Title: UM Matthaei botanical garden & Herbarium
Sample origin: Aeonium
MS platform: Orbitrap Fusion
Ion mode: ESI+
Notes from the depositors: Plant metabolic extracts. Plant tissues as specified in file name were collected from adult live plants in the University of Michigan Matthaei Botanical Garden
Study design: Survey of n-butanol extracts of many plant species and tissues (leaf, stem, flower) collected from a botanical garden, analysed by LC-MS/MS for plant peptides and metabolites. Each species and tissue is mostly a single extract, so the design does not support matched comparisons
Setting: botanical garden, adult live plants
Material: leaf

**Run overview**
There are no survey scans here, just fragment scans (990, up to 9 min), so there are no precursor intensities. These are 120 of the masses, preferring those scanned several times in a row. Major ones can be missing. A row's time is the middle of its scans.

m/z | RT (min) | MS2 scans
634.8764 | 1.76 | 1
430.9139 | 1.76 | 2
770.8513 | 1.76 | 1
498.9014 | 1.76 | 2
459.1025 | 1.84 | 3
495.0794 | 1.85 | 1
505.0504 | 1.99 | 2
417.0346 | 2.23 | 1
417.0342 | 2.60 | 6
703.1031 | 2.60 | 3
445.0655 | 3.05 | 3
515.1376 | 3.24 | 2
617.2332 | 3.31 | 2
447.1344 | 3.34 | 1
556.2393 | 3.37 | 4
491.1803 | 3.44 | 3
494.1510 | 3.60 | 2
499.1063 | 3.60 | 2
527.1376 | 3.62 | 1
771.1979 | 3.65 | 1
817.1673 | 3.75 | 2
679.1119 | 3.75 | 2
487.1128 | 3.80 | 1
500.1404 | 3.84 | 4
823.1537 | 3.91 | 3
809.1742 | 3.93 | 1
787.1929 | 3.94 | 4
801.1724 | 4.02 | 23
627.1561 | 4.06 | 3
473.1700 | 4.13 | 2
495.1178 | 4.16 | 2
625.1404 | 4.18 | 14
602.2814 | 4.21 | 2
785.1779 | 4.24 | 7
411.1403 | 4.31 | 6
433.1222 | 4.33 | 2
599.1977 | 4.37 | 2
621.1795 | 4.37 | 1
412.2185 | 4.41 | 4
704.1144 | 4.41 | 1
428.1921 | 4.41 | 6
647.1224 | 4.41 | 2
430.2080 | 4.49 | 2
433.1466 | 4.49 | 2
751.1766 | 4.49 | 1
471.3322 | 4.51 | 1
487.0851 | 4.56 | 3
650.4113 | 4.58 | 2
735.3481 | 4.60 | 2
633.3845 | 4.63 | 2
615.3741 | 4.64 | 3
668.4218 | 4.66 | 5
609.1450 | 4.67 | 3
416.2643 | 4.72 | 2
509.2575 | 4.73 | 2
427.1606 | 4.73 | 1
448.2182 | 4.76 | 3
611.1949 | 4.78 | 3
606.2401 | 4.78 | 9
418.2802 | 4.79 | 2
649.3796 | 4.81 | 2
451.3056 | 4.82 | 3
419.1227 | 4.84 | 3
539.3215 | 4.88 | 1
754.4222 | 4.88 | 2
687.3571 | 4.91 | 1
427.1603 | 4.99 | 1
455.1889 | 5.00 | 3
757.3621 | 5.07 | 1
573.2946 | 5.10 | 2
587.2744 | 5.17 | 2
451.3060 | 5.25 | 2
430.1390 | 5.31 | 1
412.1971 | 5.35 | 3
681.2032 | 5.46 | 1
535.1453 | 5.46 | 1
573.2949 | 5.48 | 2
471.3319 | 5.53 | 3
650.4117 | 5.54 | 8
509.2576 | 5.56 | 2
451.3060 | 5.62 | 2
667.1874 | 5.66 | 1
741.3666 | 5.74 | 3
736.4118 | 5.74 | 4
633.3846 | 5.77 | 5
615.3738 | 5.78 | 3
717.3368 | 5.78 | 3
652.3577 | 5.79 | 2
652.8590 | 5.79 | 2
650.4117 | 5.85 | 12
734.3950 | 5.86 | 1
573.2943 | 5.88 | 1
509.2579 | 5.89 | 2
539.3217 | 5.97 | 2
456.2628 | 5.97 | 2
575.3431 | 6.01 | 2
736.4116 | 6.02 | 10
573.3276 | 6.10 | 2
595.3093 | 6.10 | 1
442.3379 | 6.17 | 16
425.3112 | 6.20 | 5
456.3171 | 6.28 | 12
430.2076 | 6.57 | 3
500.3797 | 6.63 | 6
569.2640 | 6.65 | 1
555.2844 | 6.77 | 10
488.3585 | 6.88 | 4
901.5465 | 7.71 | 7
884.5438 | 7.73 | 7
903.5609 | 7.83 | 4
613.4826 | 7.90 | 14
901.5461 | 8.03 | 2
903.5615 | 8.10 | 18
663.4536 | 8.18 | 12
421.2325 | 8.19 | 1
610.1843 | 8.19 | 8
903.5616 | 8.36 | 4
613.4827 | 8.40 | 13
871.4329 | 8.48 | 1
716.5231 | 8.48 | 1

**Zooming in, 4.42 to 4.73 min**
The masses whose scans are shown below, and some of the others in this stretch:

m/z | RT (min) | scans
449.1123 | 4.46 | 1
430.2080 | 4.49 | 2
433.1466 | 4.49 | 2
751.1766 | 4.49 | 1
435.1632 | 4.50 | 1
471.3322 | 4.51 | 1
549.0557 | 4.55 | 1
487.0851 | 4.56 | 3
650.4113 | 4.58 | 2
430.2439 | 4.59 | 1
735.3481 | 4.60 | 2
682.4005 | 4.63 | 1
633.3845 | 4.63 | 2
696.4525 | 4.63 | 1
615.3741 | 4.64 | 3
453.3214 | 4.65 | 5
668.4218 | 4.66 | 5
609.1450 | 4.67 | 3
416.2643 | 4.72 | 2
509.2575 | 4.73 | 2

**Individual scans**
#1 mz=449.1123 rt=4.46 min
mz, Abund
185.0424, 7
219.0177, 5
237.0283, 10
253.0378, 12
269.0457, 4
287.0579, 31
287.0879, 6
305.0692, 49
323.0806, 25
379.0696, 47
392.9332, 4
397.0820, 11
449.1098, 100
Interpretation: Formula candidates: C19H21N4O7S+, score 0.35.

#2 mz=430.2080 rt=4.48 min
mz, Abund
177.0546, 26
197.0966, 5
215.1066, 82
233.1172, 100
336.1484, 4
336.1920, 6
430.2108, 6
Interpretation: Likely formula C20H28O9 ([M+NH4]+, ion C20H32NO9+). Confidence 0.76.
Peaks: 177.0546: C10H9O3+; 197.0966: C14H13O+; 215.1066: C14H15O2+; 233.1172: C14H17O3+; 430.2108: C20H32NO9+ (precursor)

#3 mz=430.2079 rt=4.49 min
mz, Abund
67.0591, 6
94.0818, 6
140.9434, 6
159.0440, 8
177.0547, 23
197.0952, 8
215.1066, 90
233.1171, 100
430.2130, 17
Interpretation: Likely formula C20H28O9 ([M+NH4]+, ion C20H32NO9+). Confidence 0.77.
Peaks: 159.0440: C10H7O2+; 177.0547: C10H9O3+; 215.1066: C14H15O2+; 233.1171: C14H17O3+

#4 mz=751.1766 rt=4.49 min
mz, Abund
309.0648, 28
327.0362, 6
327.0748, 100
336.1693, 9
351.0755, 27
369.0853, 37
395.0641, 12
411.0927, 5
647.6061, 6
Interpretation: Formula candidates: C20H40N4O24P+, score 0.09.

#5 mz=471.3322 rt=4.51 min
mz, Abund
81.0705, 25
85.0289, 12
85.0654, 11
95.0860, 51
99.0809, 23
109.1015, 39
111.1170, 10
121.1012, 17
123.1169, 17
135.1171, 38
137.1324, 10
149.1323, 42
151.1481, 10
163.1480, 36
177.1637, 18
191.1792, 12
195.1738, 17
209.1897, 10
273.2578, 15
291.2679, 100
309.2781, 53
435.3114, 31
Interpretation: Composition C26H47O7+; not identified further. Confidence 0.99.
Peaks: 81.0705: C6H9+; 85.0289: C4H5O2+; 85.0654: C5H9O+; 95.0860: C7H11+; 99.0809: C6H11O+; 109.1015: C8H13+; 111.1170: C8H15+; 121.1012: C9H13+; 123.1169: C9H15+; 135.1171: C10H15+; 137.1324: C10H17+; 149.1323: C11H17+; 151.1481: C11H19+; 163.1480: C12H19+; 177.1637: C13H21+; 191.1792: C14H23+; 195.1738: C13H23O+; 209.1897: C14H25O+; 273.2578: C20H33+; 291.2679: C20H35O+; 309.2781: C20H37O2+; 435.3114: C26H43O5+ (loss of 2 H2O)

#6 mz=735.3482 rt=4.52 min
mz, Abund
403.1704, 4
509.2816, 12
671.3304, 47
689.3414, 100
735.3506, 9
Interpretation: Formula candidates: C40H51N2O11+, score 0.35. Precursor loses CH2O2 to 689.3414, CH2O2 + H2O to 671.3304.

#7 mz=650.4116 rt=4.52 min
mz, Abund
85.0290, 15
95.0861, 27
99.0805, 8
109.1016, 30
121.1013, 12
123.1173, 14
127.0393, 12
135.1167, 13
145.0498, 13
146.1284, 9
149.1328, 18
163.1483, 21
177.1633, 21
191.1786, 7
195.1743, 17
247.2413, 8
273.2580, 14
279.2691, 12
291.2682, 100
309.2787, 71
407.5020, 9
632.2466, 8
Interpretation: Likely formula C32H56O12 ([M+NH4]+, ion C32H60NO12+). Confidence 0.97. Likely class: Prenol lipids.
Peaks: 85.0290: C4H5O2+; 95.0861: C7H11+; 99.0805: C6H11O+; 109.1016: C8H13+; 121.1013: C9H13+; 123.1173: C9H15+; 127.0393: C6H7O3+; 135.1167: C10H15+; 145.0498: C6H9O4+; 149.1328: C11H17+; 163.1483: C12H19+; 177.1633: C13H21+; 191.1786: C14H23+; 195.1743: C13H23O+; 247.2413: C18H31+; 273.2580: C20H33+; 279.2691: C19H35O+; 291.2682: C20H35O+; 309.2787: C20H37O2+

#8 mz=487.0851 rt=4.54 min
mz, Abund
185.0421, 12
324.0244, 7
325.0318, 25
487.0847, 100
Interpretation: Tentatively Hyperoside, O=c1c(OC2OC(CO)C(O)C(O)C2O)c(-c2ccc(O)c(O)c2)oc2cc(O)cc(O)c12 or a related isomer (C21H20O12, [M+Na]+). Confidence 0.65. Likely class: Flavonoids.
Peaks: 185.0421: C6H10NaO5+; 324.0244: C15H9NaO7+•; 325.0318: C15H10NaO7+; 487.0847: C21H20NaO12+ (precursor)

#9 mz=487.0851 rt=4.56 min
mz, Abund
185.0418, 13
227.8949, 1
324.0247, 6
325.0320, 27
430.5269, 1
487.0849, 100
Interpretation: Tentatively Hyperoside, O=c1c(OC2OC(CO)C(O)C(O)C2O)c(-c2ccc(O)c(O)c2)oc2cc(O)cc(O)c12 or a related isomer (C21H20O12, [M+Na]+). Confidence 0.64. Likely class: Flavonoids.
Peaks: 185.0418: C6H10NaO5+; 324.0247: C15H9NaO7+•; 325.0320: C15H10NaO7+; 487.0849: C21H20NaO12+ (precursor)

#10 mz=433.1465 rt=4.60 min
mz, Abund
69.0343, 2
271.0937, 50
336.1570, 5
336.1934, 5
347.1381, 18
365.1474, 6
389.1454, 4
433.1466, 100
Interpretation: Ion formula probably C20H26NaO9+. Confidence 0.56.
Peaks: 69.0343: C4H5O+; 271.0937: C14H16NaO4+; 433.1466: C20H26NaO9+ (precursor)

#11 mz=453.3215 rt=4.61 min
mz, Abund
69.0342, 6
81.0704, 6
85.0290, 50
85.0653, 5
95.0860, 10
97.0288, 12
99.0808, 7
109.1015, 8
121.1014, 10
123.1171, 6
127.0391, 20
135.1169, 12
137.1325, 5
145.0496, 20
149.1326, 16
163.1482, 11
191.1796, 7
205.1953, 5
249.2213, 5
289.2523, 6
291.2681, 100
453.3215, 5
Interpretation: Ion formula probably C26H45O6+. Confidence 0.82.
Peaks: 69.0342: C4H5O+; 81.0704: C6H9+; 85.0290: C4H5O2+; 85.0653: C5H9O+; 95.0860: C7H11+; 97.0288: C5H5O2+; 99.0808: C6H11O+; 109.1015: C8H13+; 121.1014: C9H13+; 123.1171: C9H15+; 127.0391: C6H7O3+; 135.1169: C10H15+; 137.1325: C10H17+; 145.0496: C6H9O4+; 149.1326: C11H17+; 163.1482: C12H19+; 191.1796: C14H23+; 205.1953: C15H25+; 249.2213: C17H29O+; 289.2523: C20H33O+; 291.2681: C20H35O+; 453.3215: C26H45O6+ (precursor)

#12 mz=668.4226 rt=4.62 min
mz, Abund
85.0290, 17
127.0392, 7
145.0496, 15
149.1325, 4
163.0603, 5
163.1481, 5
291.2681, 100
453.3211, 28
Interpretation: Likely formula C32H58O13 ([M+NH4]+, ion C32H62NO13+). Confidence 0.96.
Peaks: 85.0290: C4H5O2+; 127.0392: C6H7O3+; 145.0496: C6H9O4+; 149.1325: C11H17+; 163.0603: C6H11O5+; 163.1481: C12H19+; 291.2681: C20H35O+

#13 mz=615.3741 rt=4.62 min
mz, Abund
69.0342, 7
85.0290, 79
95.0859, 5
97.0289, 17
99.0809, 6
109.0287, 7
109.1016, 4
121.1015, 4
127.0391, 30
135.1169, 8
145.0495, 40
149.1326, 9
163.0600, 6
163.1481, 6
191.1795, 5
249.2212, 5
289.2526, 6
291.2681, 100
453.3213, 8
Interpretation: Elutes with scan 7, and together they fit one molecule, C32H56O12, as [M+NH4]+ there and [M+H-H2O]+ here. So this ion is probably C32H55O11+.
Peaks: 69.0342: C4H5O+; 85.0290: C4H5O2+; 95.0859: C7H11+; 97.0289: C5H5O2+; 99.0809: C6H11O+; 109.0287: C6H5O2+; 109.1016: C8H13+; 121.1015: C9H13+; 127.0391: C6H7O3+; 135.1169: C10H15+; 145.0495: C6H9O4+; 149.1326: C11H17+; 163.0600: C6H11O5+; 163.1481: C12H19+; 191.1795: C14H23+; 249.2212: C17H29O+; 289.2526: C20H33O+; 291.2681: C20H35O+; 453.3213: C26H45O6+

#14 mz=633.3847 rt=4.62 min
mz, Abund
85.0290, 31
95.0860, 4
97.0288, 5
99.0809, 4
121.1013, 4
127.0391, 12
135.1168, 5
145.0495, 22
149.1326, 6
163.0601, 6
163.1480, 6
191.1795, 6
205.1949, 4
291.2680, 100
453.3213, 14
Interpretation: Appears at about the same time as scan 7, and together they fit one molecule, C32H56O12, as [M+NH4]+ there and [M+H]+ here. So this ion is probably C32H57O12+.
Peaks: 85.0290: C4H5O2+; 95.0860: C7H11+; 97.0288: C5H5O2+; 99.0809: C6H11O+; 121.1013: C9H13+; 127.0391: C6H7O3+; 135.1168: C10H15+; 145.0495: C6H9O4+; 149.1326: C11H17+; 163.0601: C6H11O5+; 163.1480: C12H19+; 191.1795: C14H23+; 205.1949: C15H25+; 291.2680: C20H35O+; 453.3213: C26H45O6+

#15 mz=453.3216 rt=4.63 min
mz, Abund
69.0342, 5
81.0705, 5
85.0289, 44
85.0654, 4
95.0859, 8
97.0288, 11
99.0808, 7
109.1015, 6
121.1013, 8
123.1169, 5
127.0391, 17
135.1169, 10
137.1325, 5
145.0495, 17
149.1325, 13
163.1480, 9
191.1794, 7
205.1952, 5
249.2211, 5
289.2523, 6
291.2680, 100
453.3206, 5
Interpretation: Ion formula probably C26H45O6+. Confidence 0.82.
Peaks: 69.0342: C4H5O+; 81.0705: C6H9+; 85.0289: C4H5O2+; 85.0654: C5H9O+; 95.0859: C7H11+; 97.0288: C5H5O2+; 99.0808: C6H11O+; 109.1015: C8H13+; 121.1013: C9H13+; 123.1169: C9H15+; 127.0391: C6H7O3+; 135.1169: C10H15+; 137.1325: C10H17+; 145.0495: C6H9O4+; 149.1325: C11H17+; 163.1480: C12H19+; 191.1794: C14H23+; 205.1952: C15H25+; 249.2211: C17H29O+; 289.2523: C20H33O+; 291.2680: C20H35O+; 453.3206: C26H45O6+ (precursor)

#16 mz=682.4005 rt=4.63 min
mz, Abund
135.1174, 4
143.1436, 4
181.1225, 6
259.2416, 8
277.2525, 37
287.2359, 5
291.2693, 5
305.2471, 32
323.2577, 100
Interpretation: Likely formula C32H56O14 ([M+NH4]+, ion C32H60NO14+). Confidence 0.90.
Peaks: 135.1174: C10H15+; 143.1436: C9H19O+; 181.1225: C11H17O2+; 259.2416: C19H31+; 277.2525: C19H33O+; 287.2359: C20H31O+; 291.2693: C20H35O+; 305.2471: C20H33O2+; 323.2577: C20H35O3+

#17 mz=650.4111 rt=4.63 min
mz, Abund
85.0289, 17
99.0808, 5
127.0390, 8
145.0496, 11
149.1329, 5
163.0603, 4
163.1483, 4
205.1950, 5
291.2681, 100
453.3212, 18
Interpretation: Likely formula C32H56O12 ([M+NH4]+, ion C32H60NO12+). Confidence 0.96. Likely class: Prenol lipids.
Peaks: 85.0289: C4H5O2+; 99.0808: C6H11O+; 127.0390: C6H7O3+; 145.0496: C6H9O4+; 149.1329: C11H17+; 163.0603: C6H11O5+; 163.1483: C12H19+; 205.1950: C15H25+; 291.2681: C20H35O+; 453.3212: C26H45O6+

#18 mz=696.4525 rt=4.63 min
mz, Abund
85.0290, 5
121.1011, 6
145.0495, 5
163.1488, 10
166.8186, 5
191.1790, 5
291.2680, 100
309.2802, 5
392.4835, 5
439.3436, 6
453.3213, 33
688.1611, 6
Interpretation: Small ions: 163.1488 C12H19+, 121.1011 C9H13+, 85.0290 C4H5O2+.

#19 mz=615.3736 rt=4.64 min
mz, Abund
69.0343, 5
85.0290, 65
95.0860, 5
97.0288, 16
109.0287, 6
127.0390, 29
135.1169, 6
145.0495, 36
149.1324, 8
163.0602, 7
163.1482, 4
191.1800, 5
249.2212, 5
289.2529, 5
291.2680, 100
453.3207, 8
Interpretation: Appears at about the same time as scan 7, and the two masses fit one molecule, C32H56O12, as [M+NH4]+ there and [M+H-H2O]+ here. That would make the ion C32H55O11+.
Peaks: 69.0343: C4H5O+; 85.0290: C4H5O2+; 95.0860: C7H11+; 97.0288: C5H5O2+; 109.0287: C6H5O2+; 127.0390: C6H7O3+; 135.1169: C10H15+; 145.0495: C6H9O4+; 149.1324: C11H17+; 163.0602: C6H11O5+; 163.1482: C12H19+; 191.1800: C14H23+; 249.2212: C17H29O+; 289.2529: C20H33O+; 291.2680: C20H35O+; 453.3207: C26H45O6+

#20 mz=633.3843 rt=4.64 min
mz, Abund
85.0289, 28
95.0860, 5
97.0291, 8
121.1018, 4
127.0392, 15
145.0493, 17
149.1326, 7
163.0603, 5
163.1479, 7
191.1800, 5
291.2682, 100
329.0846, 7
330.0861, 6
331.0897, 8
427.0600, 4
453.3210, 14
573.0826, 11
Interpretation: Elutes with scan 7, and the two masses fit one molecule, C32H56O12, as [M+NH4]+ there and [M+H]+ here. The ion is then C32H57O12+.
Peaks: 85.0289: C4H5O2+; 95.0860: C7H11+; 97.0291: C5H5O2+; 121.1018: C9H13+; 127.0392: C6H7O3+; 145.0493: C6H9O4+; 149.1326: C11H17+; 163.0603: C6H11O5+; 163.1479: C12H19+; 191.1800: C14H23+; 291.2682: C20H35O+; 453.3210: C26H45O6+

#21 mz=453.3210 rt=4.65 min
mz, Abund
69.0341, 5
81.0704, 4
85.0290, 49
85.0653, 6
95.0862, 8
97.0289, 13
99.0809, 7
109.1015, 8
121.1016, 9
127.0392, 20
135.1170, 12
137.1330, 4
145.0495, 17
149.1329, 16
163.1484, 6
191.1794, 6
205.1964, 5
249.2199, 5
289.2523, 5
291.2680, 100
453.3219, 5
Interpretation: Ion formula probably C26H45O6+. Confidence 0.82.
Peaks: 69.0341: C4H5O+; 81.0704: C6H9+; 85.0290: C4H5O2+; 85.0653: C5H9O+; 95.0862: C7H11+; 97.0289: C5H5O2+; 99.0809: C6H11O+; 109.1015: C8H13+; 121.1016: C9H13+; 127.0392: C6H7O3+; 135.1170: C10H15+; 137.1330: C10H17+; 145.0495: C6H9O4+; 149.1329: C11H17+; 163.1484: C12H19+; 191.1794: C14H23+; 289.2523: C20H33O+; 291.2680: C20H35O+; 453.3219: C26H45O6+ (precursor)

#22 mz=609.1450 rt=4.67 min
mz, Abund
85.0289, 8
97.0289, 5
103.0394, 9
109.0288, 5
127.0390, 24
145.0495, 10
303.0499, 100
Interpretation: Tentatively CC(O)(CC(=O)O)CC(=O)OCC1OC(Oc2c(-c3ccc(O)c(O)c3)oc3cc(O)cc(O)c3c2=O)C(O)C(O)C1O or a related isomer (C27H28O16, [M+H]+). Confidence 0.52.
Peaks: 85.0289: C4H5O2+; 97.0289: C5H5O2+; 103.0394: C4H7O3+; 109.0288: C6H5O2+; 127.0390: C6H7O3+; 145.0495: C6H9O4+; 303.0499: C15H11O7+
Possible structures for C27H28O16 [M+H]+ (probability): CC(O)(CC(=O)O)CC(=O)OCC1OC(Oc2c(-c3ccc(O)c(O)c3)oc3cc(O)cc(O)c3c2=O)C(O)C(O)C1O, p=0.34; other, p=0.66

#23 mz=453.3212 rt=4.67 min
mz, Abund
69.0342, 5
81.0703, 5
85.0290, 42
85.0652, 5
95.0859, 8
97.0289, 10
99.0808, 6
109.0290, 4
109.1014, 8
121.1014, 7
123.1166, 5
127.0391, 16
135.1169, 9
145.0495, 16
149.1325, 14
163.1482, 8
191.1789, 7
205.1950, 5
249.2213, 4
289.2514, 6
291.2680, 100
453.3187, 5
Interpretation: Ion formula probably C26H45O6+. Confidence 0.82.
Peaks: 69.0342: C4H5O+; 81.0703: C6H9+; 85.0290: C4H5O2+; 85.0652: C5H9O+; 95.0859: C7H11+; 97.0289: C5H5O2+; 99.0808: C6H11O+; 109.0290: C6H5O2+; 109.1014: C8H13+; 121.1014: C9H13+; 123.1166: C9H15+; 127.0391: C6H7O3+; 135.1169: C10H15+; 145.0495: C6H9O4+; 149.1325: C11H17+; 163.1482: C12H19+; 191.1789: C14H23+; 205.1950: C15H25+; 249.2213: C17H29O+; 289.2514: C20H33O+; 291.2680: C20H35O+; 453.3187: C26H45O6+ (precursor)

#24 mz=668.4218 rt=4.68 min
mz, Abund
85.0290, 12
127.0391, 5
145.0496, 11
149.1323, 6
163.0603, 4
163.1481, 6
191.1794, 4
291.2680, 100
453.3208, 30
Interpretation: Likely formula C32H58O13 ([M+NH4]+, ion C32H62NO13+). Confidence 0.96.
Peaks: 85.0290: C4H5O2+; 127.0391: C6H7O3+; 145.0496: C6H9O4+; 149.1323: C11H17+; 163.0603: C6H11O5+; 163.1481: C12H19+; 191.1794: C14H23+; 291.2680: C20H35O+

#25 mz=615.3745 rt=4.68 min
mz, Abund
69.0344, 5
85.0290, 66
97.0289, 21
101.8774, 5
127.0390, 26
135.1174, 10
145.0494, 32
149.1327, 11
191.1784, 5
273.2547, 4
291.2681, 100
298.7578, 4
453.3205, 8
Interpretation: Appears at about the same time as scan 7, and together they fit one molecule, C32H56O12, as [M+NH4]+ there and [M+H-H2O]+ here. So this ion is probably C32H55O11+.
Peaks: 69.0344: C4H5O+; 85.0290: C4H5O2+; 97.0289: C5H5O2+; 127.0390: C6H7O3+; 135.1174: C10H15+; 145.0494: C6H9O4+; 149.1327: C11H17+; 291.2681: C20H35O+; 453.3205: C26H45O6+

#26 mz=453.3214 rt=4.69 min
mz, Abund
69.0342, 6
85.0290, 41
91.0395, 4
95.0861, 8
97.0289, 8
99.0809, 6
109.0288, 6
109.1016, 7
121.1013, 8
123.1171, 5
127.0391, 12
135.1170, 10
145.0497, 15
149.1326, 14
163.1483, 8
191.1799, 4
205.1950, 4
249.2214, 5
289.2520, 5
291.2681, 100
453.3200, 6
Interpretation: Ion formula probably C26H45O6+. Confidence 0.82.
Peaks: 69.0342: C4H5O+; 85.0290: C4H5O2+; 91.0395: C3H7O3+; 95.0861: C7H11+; 97.0289: C5H5O2+; 99.0809: C6H11O+; 109.0288: C6H5O2+; 109.1016: C8H13+; 121.1013: C9H13+; 123.1171: C9H15+; 127.0391: C6H7O3+; 135.1170: C10H15+; 145.0497: C6H9O4+; 149.1326: C11H17+; 163.1483: C12H19+; 191.1799: C14H23+; 205.1950: C15H25+; 249.2214: C17H29O+; 289.2520: C20H33O+; 291.2681: C20H35O+; 453.3200: C26H45O6+ (precursor)

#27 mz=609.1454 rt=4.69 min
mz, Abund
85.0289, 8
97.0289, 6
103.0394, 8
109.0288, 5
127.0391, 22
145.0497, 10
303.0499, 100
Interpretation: Tentatively CC(O)(CC(=O)O)CC(=O)OCC1OC(Oc2c(-c3ccc(O)c(O)c3)oc3cc(O)cc(O)c3c2=O)C(O)C(O)C1O or a related isomer (C27H28O16, [M+H]+). Confidence 0.52.
Peaks: 85.0289: C4H5O2+; 97.0289: C5H5O2+; 103.0394: C4H7O3+; 109.0288: C6H5O2+; 127.0391: C6H7O3+; 145.0497: C6H9O4+; 303.0499: C15H11O7+
Possible structures for C27H28O16 [M+H]+ (probability): CC(O)(CC(=O)O)CC(=O)OCC1OC(Oc2c(-c3ccc(O)c(O)c3)oc3cc(O)cc(O)c3c2=O)C(O)C(O)C1O, p=0.34; other, p=0.66

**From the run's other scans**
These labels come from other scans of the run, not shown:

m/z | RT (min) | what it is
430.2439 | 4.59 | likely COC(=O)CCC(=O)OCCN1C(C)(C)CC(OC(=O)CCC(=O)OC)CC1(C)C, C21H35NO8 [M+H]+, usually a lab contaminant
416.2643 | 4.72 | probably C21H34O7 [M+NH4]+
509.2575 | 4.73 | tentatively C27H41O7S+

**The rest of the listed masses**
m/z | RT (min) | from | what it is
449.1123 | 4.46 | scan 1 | unknown
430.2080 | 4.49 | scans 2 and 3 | probably C20H28O9 [M+NH4]+
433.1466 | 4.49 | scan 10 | tentatively C20H26NaO9+
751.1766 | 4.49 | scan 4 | unknown
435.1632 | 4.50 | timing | probably [M+Na]+ of the molecule that gives 430.2080 (C20H28O9)
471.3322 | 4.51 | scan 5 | C26H47O7+
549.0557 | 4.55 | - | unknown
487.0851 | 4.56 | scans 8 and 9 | tentatively Hyperoside or an isomer, C21H20O12 [M+Na]+
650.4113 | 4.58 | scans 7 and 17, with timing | probably [M+NH4]+ of the molecule that gives 633.3845 (C32H56O12)
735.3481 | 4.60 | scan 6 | unknown
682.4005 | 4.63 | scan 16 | probably C32H56O14 [M+NH4]+
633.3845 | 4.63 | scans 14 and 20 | probably C32H56O12 [M+H]+
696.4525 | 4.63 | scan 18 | unknown
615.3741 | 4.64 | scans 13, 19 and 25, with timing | probably [M+H-H2O]+ of the molecule that gives 633.3845 (C32H56O12)
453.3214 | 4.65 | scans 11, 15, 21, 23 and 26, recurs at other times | tentatively C26H45O6+ (perhaps background, or a peak's tail)
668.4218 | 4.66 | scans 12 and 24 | probably C32H58O13 [M+NH4]+
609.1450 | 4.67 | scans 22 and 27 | tentatively CC(O)(CC(=O)O)CC(=O)OCC1OC(Oc2c(-c3ccc(O)c(O)c3)oc3cc(O)cc(O)c3c2=O)C(O)C(O)C1O or an isomer, C27H28O16 [M+H]+

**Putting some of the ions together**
- At 4.49 min, 2 masses probably come from one molecule, C20H28O9: 430.2080 [M+NH4]+ and 435.1632 [M+Na]+.
- At 4.63 min, 3 masses probably come from one molecule, C32H56O12: 633.3845 [M+H]+, 650.4113 [M+NH4]+ and 615.3741 [M+H-H2O]+.